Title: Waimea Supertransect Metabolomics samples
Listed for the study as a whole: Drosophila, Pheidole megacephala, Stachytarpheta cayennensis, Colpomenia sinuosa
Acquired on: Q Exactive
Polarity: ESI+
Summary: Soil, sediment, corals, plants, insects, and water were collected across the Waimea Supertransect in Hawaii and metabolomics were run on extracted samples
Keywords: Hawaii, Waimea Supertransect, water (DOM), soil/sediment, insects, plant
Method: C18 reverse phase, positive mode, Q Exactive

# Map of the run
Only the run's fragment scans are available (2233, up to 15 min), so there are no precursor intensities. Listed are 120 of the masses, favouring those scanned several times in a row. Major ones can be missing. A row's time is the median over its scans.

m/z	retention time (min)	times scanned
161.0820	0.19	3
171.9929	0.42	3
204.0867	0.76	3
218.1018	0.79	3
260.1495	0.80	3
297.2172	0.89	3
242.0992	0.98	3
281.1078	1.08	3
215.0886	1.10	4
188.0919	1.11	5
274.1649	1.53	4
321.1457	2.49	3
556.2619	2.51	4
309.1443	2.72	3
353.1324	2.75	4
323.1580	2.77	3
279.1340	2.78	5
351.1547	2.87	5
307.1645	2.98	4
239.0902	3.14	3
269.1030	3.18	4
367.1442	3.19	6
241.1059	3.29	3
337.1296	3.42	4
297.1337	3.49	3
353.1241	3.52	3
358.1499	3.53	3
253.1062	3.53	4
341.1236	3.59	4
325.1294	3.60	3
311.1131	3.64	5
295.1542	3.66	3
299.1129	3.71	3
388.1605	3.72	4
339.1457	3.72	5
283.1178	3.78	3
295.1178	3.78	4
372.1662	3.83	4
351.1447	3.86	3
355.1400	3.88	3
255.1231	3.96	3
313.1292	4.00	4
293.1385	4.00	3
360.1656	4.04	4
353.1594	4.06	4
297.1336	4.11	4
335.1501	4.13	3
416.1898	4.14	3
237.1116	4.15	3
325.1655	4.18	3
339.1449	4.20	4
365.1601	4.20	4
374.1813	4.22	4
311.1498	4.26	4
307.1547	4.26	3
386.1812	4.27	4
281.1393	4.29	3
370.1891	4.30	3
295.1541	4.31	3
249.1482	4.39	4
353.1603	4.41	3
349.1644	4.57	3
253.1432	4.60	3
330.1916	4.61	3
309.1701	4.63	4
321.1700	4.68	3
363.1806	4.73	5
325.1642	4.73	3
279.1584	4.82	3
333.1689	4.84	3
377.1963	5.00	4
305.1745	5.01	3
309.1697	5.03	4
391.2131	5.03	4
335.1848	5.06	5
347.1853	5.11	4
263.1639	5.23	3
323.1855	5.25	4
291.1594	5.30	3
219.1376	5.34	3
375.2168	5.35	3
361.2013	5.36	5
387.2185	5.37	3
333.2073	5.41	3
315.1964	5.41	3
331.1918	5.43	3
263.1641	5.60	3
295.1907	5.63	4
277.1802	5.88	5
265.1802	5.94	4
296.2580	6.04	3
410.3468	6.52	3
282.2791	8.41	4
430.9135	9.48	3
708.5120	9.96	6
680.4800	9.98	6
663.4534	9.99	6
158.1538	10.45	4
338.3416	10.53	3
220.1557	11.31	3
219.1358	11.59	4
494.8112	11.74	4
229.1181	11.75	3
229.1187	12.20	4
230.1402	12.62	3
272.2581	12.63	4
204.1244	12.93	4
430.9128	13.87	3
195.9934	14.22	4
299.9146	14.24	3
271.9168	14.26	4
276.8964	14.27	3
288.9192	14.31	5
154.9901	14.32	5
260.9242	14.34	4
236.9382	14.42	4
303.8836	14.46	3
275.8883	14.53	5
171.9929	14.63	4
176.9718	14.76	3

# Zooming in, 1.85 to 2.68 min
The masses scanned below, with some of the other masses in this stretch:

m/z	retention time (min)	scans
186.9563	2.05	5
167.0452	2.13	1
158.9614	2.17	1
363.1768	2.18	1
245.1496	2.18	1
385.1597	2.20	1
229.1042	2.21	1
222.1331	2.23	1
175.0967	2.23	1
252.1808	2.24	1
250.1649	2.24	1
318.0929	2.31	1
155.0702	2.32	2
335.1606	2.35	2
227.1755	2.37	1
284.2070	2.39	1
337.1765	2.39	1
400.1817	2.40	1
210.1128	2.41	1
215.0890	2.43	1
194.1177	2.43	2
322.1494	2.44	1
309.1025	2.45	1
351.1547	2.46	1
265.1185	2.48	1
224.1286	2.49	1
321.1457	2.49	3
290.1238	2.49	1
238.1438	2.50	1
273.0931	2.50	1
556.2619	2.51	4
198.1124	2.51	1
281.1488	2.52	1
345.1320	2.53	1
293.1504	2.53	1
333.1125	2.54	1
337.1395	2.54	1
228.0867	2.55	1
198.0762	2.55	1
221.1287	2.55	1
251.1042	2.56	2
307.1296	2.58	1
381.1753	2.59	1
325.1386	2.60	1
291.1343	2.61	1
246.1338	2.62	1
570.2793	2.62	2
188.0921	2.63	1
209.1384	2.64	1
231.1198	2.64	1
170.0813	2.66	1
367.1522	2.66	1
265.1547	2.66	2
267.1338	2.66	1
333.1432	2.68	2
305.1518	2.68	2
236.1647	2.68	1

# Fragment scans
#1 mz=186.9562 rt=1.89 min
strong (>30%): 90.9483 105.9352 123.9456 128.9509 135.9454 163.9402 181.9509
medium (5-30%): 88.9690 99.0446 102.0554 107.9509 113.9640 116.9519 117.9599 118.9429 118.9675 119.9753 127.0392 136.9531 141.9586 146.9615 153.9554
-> Likely inorganic or metal-containing ion.

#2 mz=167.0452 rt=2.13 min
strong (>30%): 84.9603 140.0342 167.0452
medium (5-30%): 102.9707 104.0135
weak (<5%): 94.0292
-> C7H7N2O3+; most likely C7H6N2O3 as [M+H]+. No structure assigned.

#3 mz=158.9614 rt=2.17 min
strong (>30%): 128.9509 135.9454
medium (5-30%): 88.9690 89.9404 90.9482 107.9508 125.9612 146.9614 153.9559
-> Likely salt cluster ion.

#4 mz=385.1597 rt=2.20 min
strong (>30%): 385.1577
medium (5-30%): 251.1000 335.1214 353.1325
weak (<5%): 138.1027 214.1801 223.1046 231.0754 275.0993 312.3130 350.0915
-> C15H26N2NaO8+; most likely C15H26N2O8 as [M+Na]+. No structure assigned. This ion alone may not settle the call.
Annotated peaks: 214.1801 = C12H24NO2+ | 231.0754 = C9H13NO6+• | 251.1000 = C10H16N2NaO4+ | 353.1325 = C14H22N2NaO7+ (CH4O lost) | 385.1577 = C15H26N2NaO8+ (precursor)

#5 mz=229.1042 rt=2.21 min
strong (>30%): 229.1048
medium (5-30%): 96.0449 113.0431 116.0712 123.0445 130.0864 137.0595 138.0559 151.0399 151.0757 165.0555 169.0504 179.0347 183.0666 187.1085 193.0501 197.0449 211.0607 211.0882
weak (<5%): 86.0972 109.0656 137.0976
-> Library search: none. Formula: undetermined.

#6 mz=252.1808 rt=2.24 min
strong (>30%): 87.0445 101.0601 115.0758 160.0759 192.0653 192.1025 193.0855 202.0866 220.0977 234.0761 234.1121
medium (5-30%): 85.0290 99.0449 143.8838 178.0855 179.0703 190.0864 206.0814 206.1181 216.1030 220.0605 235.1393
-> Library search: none. Formula: undetermined.

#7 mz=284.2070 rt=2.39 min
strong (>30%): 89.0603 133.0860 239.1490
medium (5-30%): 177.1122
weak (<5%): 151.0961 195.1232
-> Tentatively 3,6,9,12,15-Pentaoxaheptadecan-1-ol, CCOCCOCCOCCOCCOCCO (C12H26O6, [M+NH4]+). Class: Organooxygen compounds.
Annotated peaks: 89.0603 = C4H9O2+ | 133.0860 = C6H13O3+ | 151.0961 = C6H15O4+ | 195.1232 = C8H19O5+ (C4H11NO lost) | 239.1490 = C10H23O6+ (C2H7N lost)
Candidates for C12H26O6 [M+NH4]+, with the chance of each: 3,6,9,12,15-Pentaoxaheptadecan-1-ol, CCOCCOCCOCCOCCOCCO, p=54% | other, p=46%

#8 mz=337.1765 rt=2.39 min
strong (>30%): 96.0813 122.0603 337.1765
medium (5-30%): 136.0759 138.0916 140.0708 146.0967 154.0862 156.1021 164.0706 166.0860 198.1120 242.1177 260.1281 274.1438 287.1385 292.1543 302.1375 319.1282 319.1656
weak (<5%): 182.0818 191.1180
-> Ion formula probably C17H25N2O5+.
Annotated peaks: 96.0813 = C6H10N+ | 122.0603 = C7H8NO+ | 136.0759 = C8H10NO+ | 138.0916 = C8H12NO+ | 140.0708 = C7H10NO2+ | 146.0967 = C10H12N+ | 154.0862 = C8H12NO2+ | 156.1021 = C8H14NO2+ | 164.0706 = C9H10NO2+ | 166.0860 = C9H12NO2+ | 182.0818 = C9H12NO3+ | 191.1180 = C11H15N2O+ | 198.1120 = C10H16NO3+ | 242.1177 = C15H16NO2+ | 260.1281 = C15H18NO3+ (C2H7NO2 lost) | 274.1438 = C16H20NO3+ (CH5NO2 lost) | 287.1385 = C16H19N2O3+ | 292.1543 = C16H22NO4+ (CH3NO lost) | 319.1656 = C17H23N2O4+ (H2O lost) | 337.1765 = C17H25N2O5+ (precursor)

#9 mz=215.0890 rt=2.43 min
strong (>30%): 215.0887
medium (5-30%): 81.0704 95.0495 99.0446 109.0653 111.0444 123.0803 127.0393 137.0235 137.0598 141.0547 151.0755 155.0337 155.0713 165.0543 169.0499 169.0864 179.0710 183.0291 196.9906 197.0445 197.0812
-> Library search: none. Formula: undetermined.

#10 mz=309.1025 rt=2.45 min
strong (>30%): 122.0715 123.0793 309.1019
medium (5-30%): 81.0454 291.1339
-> Ion formula probably C13H17N4O3S+.
Annotated peaks: 81.0454 = C4H5N2+ | 122.0715 = C6H8N3+ | 123.0793 = C6H9N3+• | 309.1019 = C13H17N4O3S+ (precursor)
Candidates, with the chance of each: cycotiamine, CC(=C1CCOC(=O)S1)N(C=O)Cc1cnc(C)nc1N as [M+H]+, p=30% | Cc1ncc(C[n+]2csc(CCOC(=O)O)c2C)c(N)n1 as [M]+ (in silico), p=6% | other, p=64%

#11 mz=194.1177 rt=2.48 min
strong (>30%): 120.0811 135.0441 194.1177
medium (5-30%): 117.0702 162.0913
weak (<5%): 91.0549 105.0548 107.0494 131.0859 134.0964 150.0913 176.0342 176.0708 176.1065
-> C11H16NO2+; most likely C11H15NO2 as [M+H]+. No structure assigned.
Annotated peaks: 91.0549 = C7H7+ | 107.0494 = C7H7O+ (C4H9NO lost) | 117.0702 = C9H9+ (C2H7NO2 lost) | 120.0811 = C8H10N+ (C3H6O2 lost) | 131.0859 = C10H11+ (CH5NO2 lost) | 134.0964 = C9H12N+ (C2H4O2 lost) | 135.0441 = C8H7O2+ (C3H9N lost) | 150.0913 = C9H12NO+ (C2H4O lost) | 162.0913 = C10H12NO+ (CH4O lost) | 194.1177 = C11H16NO2+ (precursor)

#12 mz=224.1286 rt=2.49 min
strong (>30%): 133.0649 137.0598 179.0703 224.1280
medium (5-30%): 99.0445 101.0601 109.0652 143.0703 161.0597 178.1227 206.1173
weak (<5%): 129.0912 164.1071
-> Ion formula C12H18NO3+; adduct and structure open. Class: Carboxylic acids and derivatives.
Annotated peaks: 99.0445 = C5H7O2+ | 101.0601 = C5H9O2+ | 109.0652 = C7H9O+ | 129.0912 = C7H13O2+ (C5H5NO lost) | 133.0649 = C9H9O+ (C3H9NO2 lost) | 137.0598 = C8H9O2+ (C4H9NO lost) | 143.0703 = C7H11O3+ (C5H7N lost) | 161.0597 = C10H9O2+ | 164.1071 = C10H14NO+ (C2H4O2 lost) | 178.1227 = C11H16NO+ (CH2O2 lost) | 179.0703 = C10H11O3+ (C2H7N lost) | 206.1173 = C12H16NO2+ (H2O lost) | 224.1280 = C12H18NO3+ (precursor)

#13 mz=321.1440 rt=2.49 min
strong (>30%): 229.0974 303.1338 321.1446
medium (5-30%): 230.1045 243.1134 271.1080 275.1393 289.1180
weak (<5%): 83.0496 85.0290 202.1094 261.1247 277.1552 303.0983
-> Ion formula C16H21N2O5+; adduct and structure open.
Annotated peaks: 83.0496 = C5H7O+ | 85.0290 = C4H5O2+ | 229.0974 = C13H13N2O2+ (C3H8O3 lost) | 243.1134 = C14H15N2O2+ (C2H6O3 lost) | 261.1247 = C14H17N2O3+ (C2H4O2 lost) | 271.1080 = C15H15N2O3+ | 275.1393 = C15H19N2O3+ (CH2O2 lost) | 277.1552 = C15H21N2O3+ (CO2 lost) | 289.1180 = C15H17N2O4+ (CH4O lost) | 303.1338 = C16H19N2O4+ (H2O lost) | 321.1446 = C16H21N2O5+ (precursor)

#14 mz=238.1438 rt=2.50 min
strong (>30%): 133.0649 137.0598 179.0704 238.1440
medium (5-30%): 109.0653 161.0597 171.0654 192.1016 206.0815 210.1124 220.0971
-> Ion formula C13H20NO3+; adduct and structure open. Class: Carboxylic acids and derivatives.
Annotated peaks: 109.0653 = C7H9O+ | 133.0649 = C9H9O+ | 137.0598 = C8H9O2+ | 161.0597 = C10H9O2+ | 179.0704 = C10H11O3+ (C3H9N lost) | 192.1016 = C11H14NO2+ (C2H6O lost) | 210.1124 = C11H16NO3+ (C2H4 lost) | 238.1440 = C13H20NO3+ (precursor)

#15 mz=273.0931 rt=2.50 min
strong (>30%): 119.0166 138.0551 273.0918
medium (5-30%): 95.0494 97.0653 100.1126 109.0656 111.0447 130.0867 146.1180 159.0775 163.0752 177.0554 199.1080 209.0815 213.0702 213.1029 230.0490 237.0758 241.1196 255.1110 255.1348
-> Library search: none. Formula: undetermined. Low-mass fragments fit 111.0447 C6H7O2+, 109.0656 C7H9O+, 97.0653 C6H9O+.

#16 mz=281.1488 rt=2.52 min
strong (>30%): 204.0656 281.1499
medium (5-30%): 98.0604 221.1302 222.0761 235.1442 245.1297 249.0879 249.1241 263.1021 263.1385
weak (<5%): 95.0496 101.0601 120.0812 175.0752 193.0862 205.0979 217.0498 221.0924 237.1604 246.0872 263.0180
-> Ion formula probably C14H21N2O4+.
Annotated peaks: 95.0496 = C6H7O+ | 98.0604 = C5H8NO+ | 101.0601 = C5H9O2+ | 120.0812 = C8H10N+ | 175.0752 = C11H11O2+ | 193.0862 = C11H13O3+ (C3H8N2O lost) | 204.0656 = C11H10NO3+ | 205.0979 = C11H13N2O2+ (C3H8O2 lost) | 221.0924 = C11H13N2O3+ (C3H8O lost) | 221.1302 = C12H17N2O2+ (C2H4O2 lost) | 222.0761 = C11H12NO4+ (C3H9N lost) | 235.1442 = C13H19N2O2+ (CH2O2 lost) | 237.1604 = C13H21N2O2+ (CO2 lost) | 245.1297 = C14H17N2O2+ (2 H2O lost) | 249.1241 = C13H17N2O3+ (CH4O lost) | 263.1385 = C14H19N2O3+ (H2O lost) | 281.1499 = C14H21N2O4+ (precursor)

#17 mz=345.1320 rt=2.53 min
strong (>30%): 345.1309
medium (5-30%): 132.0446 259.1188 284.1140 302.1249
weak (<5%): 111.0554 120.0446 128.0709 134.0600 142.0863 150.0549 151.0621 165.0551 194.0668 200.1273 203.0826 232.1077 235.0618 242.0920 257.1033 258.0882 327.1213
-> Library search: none. Formula: undetermined. Neutral losses: H2O to 327.1213. Low-mass fragments fit 111.0554 C5H7N2O+.

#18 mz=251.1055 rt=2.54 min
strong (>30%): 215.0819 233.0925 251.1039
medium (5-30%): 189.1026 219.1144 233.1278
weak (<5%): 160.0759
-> C12H15N2O4+; most likely C12H14N2O4 as [M+H]+. No structure assigned.
Annotated peaks: 160.0759 = C10H10NO+ (C2H5NO3 lost) | 189.1026 = C11H13N2O+ (CH2O3 lost) | 215.0819 = C12H11N2O2+ (2 H2O lost) | 233.0925 = C12H13N2O3+ (H2O lost) | 251.1039 = C12H15N2O4+ (precursor)

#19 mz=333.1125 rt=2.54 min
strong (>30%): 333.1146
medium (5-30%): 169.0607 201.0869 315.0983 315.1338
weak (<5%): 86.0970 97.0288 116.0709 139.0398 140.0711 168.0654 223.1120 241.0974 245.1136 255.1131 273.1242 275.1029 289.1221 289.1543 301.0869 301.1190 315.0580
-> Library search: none. Formula: undetermined. Neutral losses: CH4O to 301.0869. Low-mass fragments fit 169.0607 C7H9N2O3+, 139.0398 C7H7O3+, 116.0709 C5H10NO2+, 86.0970 C5H12N+.

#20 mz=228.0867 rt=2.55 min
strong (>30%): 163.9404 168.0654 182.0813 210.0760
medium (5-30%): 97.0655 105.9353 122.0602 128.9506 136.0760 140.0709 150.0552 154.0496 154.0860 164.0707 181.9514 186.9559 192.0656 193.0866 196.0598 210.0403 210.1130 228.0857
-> C10H14NO5+; most likely C10H13NO5 as [M+H]+. No structure assigned.
Annotated peaks: 97.0655 = C6H9O+ | 122.0602 = C7H8NO+ | 136.0760 = C8H10NO+ (C2H4O4 lost) | 140.0709 = C7H10NO2+ (C3H4O3 lost) | 150.0552 = C8H8NO2+ (C2H6O3 lost) | 154.0496 = C7H8NO3+ (C3H6O2 lost) | 154.0860 = C8H12NO2+ (C2H2O3 lost) | 164.0707 = C9H10NO2+ (CH2O2 + H2O lost) | 168.0654 = C8H10NO3+ (C2H4O2 lost) | 182.0813 = C9H12NO3+ (CH2O2 lost) | 192.0656 = C10H10NO3+ (2 H2O lost) | 210.0760 = C10H12NO4+ (H2O lost) | 228.0857 = C10H14NO5+ (precursor)

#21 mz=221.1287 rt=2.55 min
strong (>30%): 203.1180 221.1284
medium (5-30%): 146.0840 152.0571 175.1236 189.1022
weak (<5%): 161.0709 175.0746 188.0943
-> C12H17N2O2+; most likely C12H16N2O2 as [M+H]+. No structure assigned.
Annotated peaks: 161.0709 = C9H9N2O+ (C3H8O lost) | 175.1236 = C11H15N2+ (CH2O2 lost) | 189.1022 = C11H13N2O+ (CH4O lost) | 203.1180 = C12H15N2O+ (H2O lost) | 221.1284 = C12H17N2O2+ (precursor)

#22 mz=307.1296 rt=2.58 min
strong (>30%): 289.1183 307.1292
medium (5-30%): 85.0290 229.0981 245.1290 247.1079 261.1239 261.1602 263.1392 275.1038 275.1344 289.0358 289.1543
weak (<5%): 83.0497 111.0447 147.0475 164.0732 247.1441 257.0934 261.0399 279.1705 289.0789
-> Ion formula probably C15H19N2O5+.
Annotated peaks: 83.0497 = C5H7O+ | 85.0290 = C4H5O2+ | 111.0447 = C6H7O2+ | 229.0981 = C13H13N2O2+ (C2H6O3 lost) | 245.1290 = C14H17N2O2+ (CH2O3 lost) | 247.1079 = C13H15N2O3+ (C2H4O2 lost) | 257.0934 = C14H13N2O3+ | 261.1239 = C14H17N2O3+ (CH2O2 lost) | 263.1392 = C14H19N2O3+ (CO2 lost) | 275.1038 = C14H15N2O4+ (CH4O lost) | 289.1183 = C15H17N2O4+ (H2O lost) | 307.1292 = C15H19N2O5+ (precursor)

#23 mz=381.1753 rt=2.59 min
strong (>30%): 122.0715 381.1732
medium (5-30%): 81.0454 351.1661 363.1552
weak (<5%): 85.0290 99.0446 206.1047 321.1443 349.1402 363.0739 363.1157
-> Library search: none. Formula: undetermined. Neutral losses: CH2O to 351.1661. Low-mass fragments fit 122.0715 C6H8N3+, 81.0454 C4H5N2+.

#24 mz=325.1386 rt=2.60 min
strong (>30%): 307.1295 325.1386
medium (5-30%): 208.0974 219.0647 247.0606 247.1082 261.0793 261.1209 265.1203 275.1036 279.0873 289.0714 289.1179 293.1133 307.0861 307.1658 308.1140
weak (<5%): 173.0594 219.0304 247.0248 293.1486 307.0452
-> Ion formula probably C15H21N2O6+.
Annotated peaks: 173.0594 = C11H9O2+ | 208.0974 = C11H14NO3+ | 219.0647 = C12H11O4+ | 247.0606 = C13H11O5+ | 247.1082 = C13H15N2O3+ (C2H6O3 lost) | 265.1203 = C13H17N2O4+ (C2H4O2 lost) | 275.1036 = C14H15N2O4+ | 279.0873 = C14H15O6+ (CH6N2 lost) | 289.1179 = C15H17N2O4+ (2 H2O lost) | 293.1133 = C14H17N2O5+ (CH4O lost) | 307.1295 = C15H19N2O5+ (H2O lost) | 308.1140 = C15H18NO6+ (NH3 lost) | 325.1386 = C15H21N2O6+ (precursor)
Candidates for C15H20N2O6 [M+H]+, with the chance of each: Quinoxalinedione + 2Methyl +, Cc1cc2[nH]c(=O)c(=O)n(CC(O)C(O)C(O)CO)c2cc1C, p=13% | other, p=87%

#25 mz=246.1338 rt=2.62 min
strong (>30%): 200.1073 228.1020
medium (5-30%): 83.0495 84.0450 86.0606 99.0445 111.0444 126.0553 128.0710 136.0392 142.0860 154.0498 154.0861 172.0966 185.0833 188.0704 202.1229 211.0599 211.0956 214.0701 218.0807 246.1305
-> Ion formula probably C11H20NO5+. A better scan would help confirm this.

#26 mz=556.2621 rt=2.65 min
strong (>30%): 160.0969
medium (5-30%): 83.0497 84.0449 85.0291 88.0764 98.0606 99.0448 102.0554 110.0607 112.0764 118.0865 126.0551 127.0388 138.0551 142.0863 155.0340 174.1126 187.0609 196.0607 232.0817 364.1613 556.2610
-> C23H42NO14+; most likely C23H41NO14 as [M+H]+. No structure assigned.
Annotated peaks: 83.0497 = C5H7O+ | 84.0449 = C4H6NO+ | 85.0291 = C4H5O2+ | 88.0764 = C4H10NO+ | 98.0606 = C5H8NO+ | 99.0448 = C5H7O2+ | 102.0554 = C4H8NO2+ | 110.0607 = C6H8NO+ | 112.0764 = C6H10NO+ | 118.0865 = C5H12NO2+ | 126.0551 = C6H8NO2+ | 127.0388 = C6H7O3+ | 138.0551 = C7H8NO2+ | 142.0863 = C7H12NO2+ | 155.0340 = C7H7O4+ | 160.0969 = C7H14NO3+ | 174.1126 = C8H16NO3+ | 187.0609 = C8H11O5+ | 196.0607 = C9H10NO4+ | 232.0817 = C9H14NO6+ | 364.1613 = C15H26NO9+ | 556.2610 = C23H42NO14+ (precursor)

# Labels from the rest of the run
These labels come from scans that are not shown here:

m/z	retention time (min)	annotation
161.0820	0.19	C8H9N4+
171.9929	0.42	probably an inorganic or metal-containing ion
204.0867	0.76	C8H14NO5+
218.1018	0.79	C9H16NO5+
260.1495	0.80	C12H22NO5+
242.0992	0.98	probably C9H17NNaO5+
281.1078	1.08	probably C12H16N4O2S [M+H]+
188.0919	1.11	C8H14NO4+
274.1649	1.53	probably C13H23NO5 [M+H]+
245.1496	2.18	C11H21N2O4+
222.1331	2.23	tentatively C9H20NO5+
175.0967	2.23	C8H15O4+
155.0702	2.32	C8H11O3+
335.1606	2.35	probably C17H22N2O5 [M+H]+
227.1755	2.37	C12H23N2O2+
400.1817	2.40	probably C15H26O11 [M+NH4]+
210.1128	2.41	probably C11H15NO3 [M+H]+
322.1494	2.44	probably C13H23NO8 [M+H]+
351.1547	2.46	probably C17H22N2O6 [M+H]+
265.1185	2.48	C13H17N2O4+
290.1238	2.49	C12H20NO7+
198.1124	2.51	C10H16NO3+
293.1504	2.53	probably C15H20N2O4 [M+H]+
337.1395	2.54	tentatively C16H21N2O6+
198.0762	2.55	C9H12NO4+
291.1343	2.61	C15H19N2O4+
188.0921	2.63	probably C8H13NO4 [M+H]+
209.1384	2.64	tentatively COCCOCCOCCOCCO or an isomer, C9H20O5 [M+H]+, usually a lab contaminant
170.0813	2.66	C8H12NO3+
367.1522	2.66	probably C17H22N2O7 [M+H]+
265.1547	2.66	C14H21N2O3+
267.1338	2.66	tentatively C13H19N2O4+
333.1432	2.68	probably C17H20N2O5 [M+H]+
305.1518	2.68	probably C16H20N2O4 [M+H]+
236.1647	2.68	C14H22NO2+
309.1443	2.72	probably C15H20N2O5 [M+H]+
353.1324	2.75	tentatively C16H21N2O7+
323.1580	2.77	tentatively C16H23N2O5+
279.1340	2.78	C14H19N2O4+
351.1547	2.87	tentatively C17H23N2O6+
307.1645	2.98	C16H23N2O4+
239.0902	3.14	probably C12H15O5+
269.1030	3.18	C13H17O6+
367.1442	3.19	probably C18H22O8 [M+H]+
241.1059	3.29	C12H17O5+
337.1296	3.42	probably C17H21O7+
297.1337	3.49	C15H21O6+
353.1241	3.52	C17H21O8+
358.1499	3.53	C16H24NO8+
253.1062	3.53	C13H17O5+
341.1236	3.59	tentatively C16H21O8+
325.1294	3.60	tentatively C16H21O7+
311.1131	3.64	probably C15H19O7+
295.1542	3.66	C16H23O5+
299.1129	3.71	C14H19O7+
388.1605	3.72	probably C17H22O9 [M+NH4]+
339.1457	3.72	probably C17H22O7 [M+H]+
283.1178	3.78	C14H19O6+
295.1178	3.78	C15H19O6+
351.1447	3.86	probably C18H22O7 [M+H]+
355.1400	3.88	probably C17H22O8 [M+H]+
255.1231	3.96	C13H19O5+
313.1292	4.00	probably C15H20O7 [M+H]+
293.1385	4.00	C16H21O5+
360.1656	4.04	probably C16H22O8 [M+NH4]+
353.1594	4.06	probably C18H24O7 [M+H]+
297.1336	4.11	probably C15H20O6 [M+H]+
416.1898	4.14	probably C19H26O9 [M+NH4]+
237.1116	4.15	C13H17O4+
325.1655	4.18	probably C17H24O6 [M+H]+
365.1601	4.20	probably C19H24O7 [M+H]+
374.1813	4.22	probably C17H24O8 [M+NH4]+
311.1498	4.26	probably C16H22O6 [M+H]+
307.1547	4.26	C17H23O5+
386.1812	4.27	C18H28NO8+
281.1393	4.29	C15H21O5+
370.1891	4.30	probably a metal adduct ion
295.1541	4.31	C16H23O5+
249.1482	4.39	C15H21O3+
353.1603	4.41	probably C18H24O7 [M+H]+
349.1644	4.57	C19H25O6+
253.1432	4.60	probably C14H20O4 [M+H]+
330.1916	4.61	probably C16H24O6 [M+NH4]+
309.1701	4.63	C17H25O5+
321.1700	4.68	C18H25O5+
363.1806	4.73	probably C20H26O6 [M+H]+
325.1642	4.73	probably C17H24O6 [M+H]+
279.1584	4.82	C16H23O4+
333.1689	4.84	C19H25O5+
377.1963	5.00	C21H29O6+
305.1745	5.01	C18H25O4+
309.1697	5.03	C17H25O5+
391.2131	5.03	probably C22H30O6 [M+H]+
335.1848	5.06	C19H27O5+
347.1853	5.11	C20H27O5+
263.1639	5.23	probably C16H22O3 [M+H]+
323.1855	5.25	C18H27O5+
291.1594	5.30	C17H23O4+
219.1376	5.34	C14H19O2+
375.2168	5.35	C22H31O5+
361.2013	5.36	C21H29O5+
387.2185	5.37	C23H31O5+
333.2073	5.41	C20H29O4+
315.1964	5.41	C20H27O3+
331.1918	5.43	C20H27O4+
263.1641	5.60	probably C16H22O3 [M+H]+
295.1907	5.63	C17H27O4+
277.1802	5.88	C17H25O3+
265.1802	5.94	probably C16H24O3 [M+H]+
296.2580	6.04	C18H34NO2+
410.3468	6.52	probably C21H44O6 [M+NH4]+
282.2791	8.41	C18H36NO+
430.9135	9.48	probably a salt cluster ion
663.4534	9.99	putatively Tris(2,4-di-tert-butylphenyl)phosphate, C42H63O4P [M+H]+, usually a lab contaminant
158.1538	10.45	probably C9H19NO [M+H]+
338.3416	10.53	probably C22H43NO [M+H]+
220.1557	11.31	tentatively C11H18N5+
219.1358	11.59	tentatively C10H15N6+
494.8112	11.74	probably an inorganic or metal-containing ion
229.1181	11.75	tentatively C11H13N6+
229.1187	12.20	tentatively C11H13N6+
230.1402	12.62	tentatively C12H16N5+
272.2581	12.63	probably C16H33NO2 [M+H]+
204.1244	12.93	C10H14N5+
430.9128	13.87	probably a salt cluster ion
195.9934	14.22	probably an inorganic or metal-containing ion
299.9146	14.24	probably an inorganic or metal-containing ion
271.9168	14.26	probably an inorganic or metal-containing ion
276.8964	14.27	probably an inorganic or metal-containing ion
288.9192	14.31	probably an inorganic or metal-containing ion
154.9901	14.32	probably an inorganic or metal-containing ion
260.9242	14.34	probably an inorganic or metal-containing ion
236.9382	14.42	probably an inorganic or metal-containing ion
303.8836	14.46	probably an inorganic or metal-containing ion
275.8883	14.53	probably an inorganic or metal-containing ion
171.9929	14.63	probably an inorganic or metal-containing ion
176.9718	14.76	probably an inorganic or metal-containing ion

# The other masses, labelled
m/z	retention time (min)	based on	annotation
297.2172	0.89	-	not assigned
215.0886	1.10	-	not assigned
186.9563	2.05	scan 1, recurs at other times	probably an inorganic or metal-containing ion (perhaps background, or a peak's tail)
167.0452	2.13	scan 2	probably C7H6N2O3 [M+H]+
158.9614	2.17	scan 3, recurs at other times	probably a salt cluster ion (perhaps background, or a peak's tail)
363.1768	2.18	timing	probably [M+H]+ of the molecule that gives 385.1597 (C15H26N2O8)
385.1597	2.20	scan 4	probably C15H26N2O8 [M+Na]+
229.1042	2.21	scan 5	not assigned
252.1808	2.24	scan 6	not assigned
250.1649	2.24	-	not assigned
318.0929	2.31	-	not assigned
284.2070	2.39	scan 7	tentatively 3,6,9,12,15-Pentaoxaheptadecan-1-ol, C12H26O6 [M+NH4]+, usually a lab contaminant
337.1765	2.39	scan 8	tentatively C17H25N2O5+
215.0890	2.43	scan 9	not assigned
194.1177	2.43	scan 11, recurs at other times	probably C11H15NO2 [M+H]+ (perhaps background, or a peak's tail)
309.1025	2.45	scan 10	tentatively C13H17N4O3S+
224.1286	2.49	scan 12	C12H18NO3+
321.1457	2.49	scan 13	C16H21N2O5+
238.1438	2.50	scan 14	C13H20NO3+
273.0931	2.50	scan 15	not assigned
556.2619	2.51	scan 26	probably C23H41NO14 [M+H]+
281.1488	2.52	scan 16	tentatively C14H21N2O4+
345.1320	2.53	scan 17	not assigned
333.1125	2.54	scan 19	not assigned
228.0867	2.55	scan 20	probably C10H13NO5 [M+H]+
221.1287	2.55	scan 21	probably C12H16N2O2 [M+H]+
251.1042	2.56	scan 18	probably C12H14N2O4 [M+H]+
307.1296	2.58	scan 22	tentatively C15H19N2O5+
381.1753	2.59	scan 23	not assigned
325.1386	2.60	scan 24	tentatively C15H21N2O6+
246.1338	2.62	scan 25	tentatively C11H20NO5+
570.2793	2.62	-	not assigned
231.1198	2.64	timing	probably [M+Na]+ of the molecule that gives 209.1384 (tentatively COCCOCCOCCOCCO or an isomer), usually a lab contaminant
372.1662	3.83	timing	probably [M+NH4]+ of the molecule that gives 355.1400 (C17H22O8)
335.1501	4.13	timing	probably [M+H-H2O]+ of the molecule that gives 353.1594 (C18H24O7)
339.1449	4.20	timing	probably [M+H-H2O]+ of the molecule that gives 374.1813 (C17H24O8)
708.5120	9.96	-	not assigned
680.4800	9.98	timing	probably [M+NH4]+ of the molecule that gives 663.4534 (putatively Tris(2,4-di-tert-butylphenyl)phosphate), usually a lab contaminant

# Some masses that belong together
- At 2.20 min, 2 masses probably come from one molecule, C15H26N2O8: 385.1597 [M+Na]+ and 363.1768 [M+H]+.
- At 2.64 min, 2 masses probably come from one molecule, tentatively COCCOCCOCCOCCO or an isomer (C9H20O5), usually a lab contaminant: 209.1384 [M+H]+ and 231.1198 [M+Na]+.
- At 3.88 min, 2 masses probably come from one molecule, C17H22O8: 355.1400 [M+H]+ and 372.1662 [M+NH4]+.
- At 4.06 min, 2 masses probably come from one molecule, C18H24O7: 353.1594 [M+H]+ and 335.1501 [M+H-H2O]+.
- At 4.22 min, 2 masses probably come from one molecule, C17H24O8: 374.1813 [M+NH4]+ and 339.1449 [M+H-H2O]+.
- At 9.99 min, 2 masses probably come from one molecule, putatively Tris(2,4-di-tert-butylphenyl)phosphate (C42H63O4P), usually a lab contaminant: 663.4534 [M+H]+ and 680.4800 [M+NH4]+.